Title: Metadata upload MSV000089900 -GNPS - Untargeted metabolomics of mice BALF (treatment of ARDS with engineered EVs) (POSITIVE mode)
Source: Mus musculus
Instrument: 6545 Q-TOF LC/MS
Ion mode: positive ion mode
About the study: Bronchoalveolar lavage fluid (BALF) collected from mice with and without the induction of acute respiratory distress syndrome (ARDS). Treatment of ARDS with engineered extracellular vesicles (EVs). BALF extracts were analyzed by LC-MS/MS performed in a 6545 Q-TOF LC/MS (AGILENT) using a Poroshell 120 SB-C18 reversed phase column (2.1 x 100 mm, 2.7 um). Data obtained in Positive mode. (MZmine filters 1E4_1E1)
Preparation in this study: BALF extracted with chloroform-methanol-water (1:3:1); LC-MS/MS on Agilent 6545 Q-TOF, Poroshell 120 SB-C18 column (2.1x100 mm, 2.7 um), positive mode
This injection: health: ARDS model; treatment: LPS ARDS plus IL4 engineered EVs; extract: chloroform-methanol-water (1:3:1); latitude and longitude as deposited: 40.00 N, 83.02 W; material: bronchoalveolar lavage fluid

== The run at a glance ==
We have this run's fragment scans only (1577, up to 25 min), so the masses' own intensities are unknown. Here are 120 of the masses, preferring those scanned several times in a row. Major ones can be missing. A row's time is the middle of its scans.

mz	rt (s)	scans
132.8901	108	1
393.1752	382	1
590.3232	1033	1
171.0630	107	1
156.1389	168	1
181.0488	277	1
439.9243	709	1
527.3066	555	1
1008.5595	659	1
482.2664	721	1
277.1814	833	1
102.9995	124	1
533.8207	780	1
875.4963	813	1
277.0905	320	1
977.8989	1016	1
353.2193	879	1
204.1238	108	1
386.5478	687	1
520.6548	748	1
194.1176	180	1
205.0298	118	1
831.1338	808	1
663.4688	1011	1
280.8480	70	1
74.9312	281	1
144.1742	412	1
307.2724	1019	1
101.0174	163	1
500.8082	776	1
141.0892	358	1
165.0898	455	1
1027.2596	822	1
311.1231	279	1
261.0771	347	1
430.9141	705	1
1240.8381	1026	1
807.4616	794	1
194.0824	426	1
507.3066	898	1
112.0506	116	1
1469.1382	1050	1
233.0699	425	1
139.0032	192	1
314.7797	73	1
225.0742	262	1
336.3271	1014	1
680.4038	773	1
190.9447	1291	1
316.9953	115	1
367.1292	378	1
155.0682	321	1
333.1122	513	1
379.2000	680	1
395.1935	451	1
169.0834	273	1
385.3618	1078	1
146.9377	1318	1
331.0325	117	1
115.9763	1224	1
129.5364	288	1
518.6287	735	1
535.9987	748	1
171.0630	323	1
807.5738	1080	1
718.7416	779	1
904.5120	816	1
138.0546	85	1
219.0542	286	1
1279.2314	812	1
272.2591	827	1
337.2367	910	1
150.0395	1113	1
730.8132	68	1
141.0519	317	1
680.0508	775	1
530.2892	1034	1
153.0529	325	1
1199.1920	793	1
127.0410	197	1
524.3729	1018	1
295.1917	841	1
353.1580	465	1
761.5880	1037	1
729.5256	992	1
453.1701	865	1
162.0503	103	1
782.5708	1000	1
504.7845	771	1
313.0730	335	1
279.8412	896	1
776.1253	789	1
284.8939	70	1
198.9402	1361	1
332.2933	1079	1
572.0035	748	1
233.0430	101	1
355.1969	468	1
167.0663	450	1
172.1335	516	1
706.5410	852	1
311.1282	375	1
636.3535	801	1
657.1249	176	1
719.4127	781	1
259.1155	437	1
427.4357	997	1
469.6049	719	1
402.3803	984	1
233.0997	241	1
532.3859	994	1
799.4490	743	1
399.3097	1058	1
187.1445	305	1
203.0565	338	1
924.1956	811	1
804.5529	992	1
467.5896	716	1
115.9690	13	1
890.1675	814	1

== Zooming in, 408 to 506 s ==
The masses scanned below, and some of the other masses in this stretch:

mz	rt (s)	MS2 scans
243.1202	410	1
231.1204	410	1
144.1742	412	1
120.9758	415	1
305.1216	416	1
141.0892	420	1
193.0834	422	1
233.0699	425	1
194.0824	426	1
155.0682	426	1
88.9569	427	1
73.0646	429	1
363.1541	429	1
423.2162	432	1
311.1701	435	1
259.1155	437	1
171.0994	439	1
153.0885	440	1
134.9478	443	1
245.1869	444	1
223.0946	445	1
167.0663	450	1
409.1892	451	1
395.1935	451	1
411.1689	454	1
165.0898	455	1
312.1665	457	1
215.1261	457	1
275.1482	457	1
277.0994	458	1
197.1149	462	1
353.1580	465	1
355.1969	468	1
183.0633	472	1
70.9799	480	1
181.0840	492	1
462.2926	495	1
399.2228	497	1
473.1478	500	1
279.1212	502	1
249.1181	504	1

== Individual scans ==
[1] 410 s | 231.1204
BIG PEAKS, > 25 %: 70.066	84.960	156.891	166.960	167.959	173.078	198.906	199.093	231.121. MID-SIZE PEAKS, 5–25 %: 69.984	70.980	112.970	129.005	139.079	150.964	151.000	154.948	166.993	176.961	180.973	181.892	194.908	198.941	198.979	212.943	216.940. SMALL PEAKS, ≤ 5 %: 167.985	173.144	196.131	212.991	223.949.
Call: Losses from the precursor: CH4O to 199.093.

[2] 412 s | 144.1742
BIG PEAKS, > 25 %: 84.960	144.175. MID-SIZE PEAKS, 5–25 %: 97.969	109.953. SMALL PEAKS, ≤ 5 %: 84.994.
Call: Best ion formula, uncertain: C9H22N+. This scan alone may not settle the call.

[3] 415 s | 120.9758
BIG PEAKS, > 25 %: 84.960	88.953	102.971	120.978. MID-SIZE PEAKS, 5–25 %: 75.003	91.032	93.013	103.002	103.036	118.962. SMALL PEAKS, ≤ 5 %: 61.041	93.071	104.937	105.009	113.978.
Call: Likely inorganic or metal-containing ion. Estimated probability 0.80.

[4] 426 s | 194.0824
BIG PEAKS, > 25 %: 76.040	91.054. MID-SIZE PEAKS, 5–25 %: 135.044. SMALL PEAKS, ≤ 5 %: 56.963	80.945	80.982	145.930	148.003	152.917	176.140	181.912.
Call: Best structure, with high confidence: Phenylacetylglycine, O=C(O)CNC(=O)Cc1ccccc1 (C10H11NO3, [M+H]+). Estimated probability 0.91. Class: Carboxylic acids and derivatives.
Ranked candidates for C10H11NO3 [M+H]+: Phenylacetylglycine, O=C(O)CNC(=O)Cc1ccccc1 (0.91); not listed (0.09)
Peak assignments: m/z 135.044 C8H7O2+ loss of C2H5NO; m/z 91.054 C7H7+ benzyl/tropylium; m/z 76.040 C2H6NO2+

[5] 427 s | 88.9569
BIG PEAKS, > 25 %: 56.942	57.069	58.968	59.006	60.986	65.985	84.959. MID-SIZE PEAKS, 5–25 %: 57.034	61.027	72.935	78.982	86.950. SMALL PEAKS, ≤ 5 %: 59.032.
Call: Likely inorganic or metal-containing ion. Estimated probability 0.80.

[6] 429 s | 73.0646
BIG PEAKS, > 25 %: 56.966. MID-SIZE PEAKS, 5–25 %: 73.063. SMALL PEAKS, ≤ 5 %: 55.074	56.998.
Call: Best ion formula, uncertain: C4H9O+.

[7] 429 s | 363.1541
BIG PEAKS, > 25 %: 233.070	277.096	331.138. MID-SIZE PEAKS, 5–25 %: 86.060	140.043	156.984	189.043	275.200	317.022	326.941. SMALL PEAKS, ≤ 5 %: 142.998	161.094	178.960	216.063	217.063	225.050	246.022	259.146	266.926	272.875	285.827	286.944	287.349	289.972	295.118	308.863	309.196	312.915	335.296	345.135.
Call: Candidate ion formulas, none certain: C18H23N2O6+, score 0.12.

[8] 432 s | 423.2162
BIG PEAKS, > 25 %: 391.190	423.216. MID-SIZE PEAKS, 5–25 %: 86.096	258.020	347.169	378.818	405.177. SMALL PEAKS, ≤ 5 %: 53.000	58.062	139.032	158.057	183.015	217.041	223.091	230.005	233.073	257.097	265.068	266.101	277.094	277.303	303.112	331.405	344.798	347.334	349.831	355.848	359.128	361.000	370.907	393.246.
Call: Losses from the precursor: CH4O to 391.190.

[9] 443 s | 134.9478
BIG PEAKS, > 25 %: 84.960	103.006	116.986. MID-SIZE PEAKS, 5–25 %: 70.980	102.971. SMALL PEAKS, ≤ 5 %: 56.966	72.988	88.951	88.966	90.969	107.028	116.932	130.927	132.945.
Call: Likely inorganic or metal-containing ion. Estimated probability 0.80.

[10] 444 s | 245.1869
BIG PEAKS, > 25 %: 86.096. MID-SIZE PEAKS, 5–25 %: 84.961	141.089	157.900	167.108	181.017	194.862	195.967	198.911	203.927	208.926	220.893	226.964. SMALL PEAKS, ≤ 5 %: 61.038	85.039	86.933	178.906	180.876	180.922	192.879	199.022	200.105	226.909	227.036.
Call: Candidate ion formulas, none certain: C12H25N2O3+, score 0.09.

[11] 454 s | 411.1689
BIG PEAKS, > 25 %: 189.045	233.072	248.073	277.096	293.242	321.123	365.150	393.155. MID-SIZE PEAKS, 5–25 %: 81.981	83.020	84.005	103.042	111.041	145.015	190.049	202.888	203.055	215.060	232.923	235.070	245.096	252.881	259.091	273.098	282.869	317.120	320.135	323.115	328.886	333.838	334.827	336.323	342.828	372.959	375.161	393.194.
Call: Losses from the precursor: H2O to 393.155. Candidate ion formulas, none certain: C21H28KN2O4+, score 0.82; C21H23N4O5+, score 0.09. Top candidate: [M+K]+ of C21H28N2O4. Under C21H28KN2O4+: fragment formulas: 393.155 C21H26KN2O3+, 323.115 C17H20KN2O2+, 273.098 C13H18KN2O2+, 259.091 C17H16K+, 235.070 C11H11N2O4+, 233.072 C15H14K+, 145.015 C6H6KN2+.

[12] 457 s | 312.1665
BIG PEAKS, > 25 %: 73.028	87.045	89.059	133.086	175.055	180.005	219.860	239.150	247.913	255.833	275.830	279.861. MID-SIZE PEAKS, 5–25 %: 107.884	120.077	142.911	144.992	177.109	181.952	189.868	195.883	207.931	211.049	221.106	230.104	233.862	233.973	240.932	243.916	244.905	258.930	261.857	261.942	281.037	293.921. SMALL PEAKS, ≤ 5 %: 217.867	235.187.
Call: Composition C12H26NO8+; not identified further. This scan alone may not settle the call. Much of the strong signal is not assigned to this ion.

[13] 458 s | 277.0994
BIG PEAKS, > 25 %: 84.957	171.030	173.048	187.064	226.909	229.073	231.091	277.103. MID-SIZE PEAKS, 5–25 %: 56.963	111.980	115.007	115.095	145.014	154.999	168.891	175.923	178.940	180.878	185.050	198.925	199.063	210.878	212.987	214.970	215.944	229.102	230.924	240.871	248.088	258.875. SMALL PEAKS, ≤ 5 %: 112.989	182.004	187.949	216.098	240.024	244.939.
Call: Reads as calcium adduct ion (CaC10H21O6+). This scan alone may not settle the call. Estimated probability 0.63.

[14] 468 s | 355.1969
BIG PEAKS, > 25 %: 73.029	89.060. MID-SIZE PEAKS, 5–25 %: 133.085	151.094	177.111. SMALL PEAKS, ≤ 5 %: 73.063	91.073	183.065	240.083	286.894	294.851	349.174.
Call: C15H31O9+; most likely C15H30O9 as [M+H]+. No structure assigned. Estimated probability 0.96. Class: Carboxylic acids and derivatives.
Ranked candidates for C15H30O9 [M+H]+: O=COCCOCCOCCOCCOCCOCCOCCO (in silico) (0.22); not listed (0.78)
Peak assignments: m/z 183.065 C9H11O4+; m/z 177.111 C8H17O4+; m/z 133.085 C6H13O3+; m/z 89.060 C4H9O2+; m/z 73.029 C3H5O2+

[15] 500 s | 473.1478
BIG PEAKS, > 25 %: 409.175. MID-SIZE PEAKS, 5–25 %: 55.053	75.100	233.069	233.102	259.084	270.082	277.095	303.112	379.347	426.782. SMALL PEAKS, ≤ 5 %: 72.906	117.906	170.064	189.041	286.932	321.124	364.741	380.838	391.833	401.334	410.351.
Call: Candidate ion formulas, none certain: C21H31O8P2+, score 0.12.

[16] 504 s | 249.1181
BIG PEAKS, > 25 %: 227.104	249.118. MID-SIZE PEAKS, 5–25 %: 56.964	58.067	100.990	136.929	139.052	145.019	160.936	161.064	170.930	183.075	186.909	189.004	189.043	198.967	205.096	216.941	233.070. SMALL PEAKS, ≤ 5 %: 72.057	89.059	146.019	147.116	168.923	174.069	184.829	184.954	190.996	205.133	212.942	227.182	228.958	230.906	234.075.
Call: Not annotated.

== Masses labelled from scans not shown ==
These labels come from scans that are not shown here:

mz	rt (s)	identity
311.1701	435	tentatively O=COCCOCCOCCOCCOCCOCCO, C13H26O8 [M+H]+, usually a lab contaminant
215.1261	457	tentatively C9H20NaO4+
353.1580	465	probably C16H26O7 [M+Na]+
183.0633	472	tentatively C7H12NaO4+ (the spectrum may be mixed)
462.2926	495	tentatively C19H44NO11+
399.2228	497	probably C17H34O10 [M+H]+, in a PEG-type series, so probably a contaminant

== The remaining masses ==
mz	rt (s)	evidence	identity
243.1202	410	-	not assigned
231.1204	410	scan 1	not assigned
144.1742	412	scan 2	tentatively C9H22N+
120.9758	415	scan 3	probably an inorganic or metal-containing ion
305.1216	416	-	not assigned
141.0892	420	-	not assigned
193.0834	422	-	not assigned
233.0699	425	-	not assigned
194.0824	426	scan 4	Phenylacetylglycine, C10H11NO3 [M+H]+
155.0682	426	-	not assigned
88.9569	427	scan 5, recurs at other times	probably an inorganic or metal-containing ion (perhaps background, or a peak's tail)
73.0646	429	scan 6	tentatively C4H9O+
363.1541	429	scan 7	not assigned
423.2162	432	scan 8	not assigned
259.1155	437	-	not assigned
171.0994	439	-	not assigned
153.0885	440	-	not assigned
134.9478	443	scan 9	probably an inorganic or metal-containing ion
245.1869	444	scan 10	not assigned
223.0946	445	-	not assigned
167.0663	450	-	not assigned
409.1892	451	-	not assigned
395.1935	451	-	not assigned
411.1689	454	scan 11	not assigned
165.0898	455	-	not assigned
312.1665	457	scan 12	probably C12H26NO8+ (the spectrum may be mixed)
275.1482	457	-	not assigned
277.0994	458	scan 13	probably a calcium adduct ion
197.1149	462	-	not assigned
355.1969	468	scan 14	probably C15H30O9 [M+H]+, in a PEG-type series, so probably a contaminant
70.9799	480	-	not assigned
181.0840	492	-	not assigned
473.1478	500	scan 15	not assigned
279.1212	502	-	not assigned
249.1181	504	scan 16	not assigned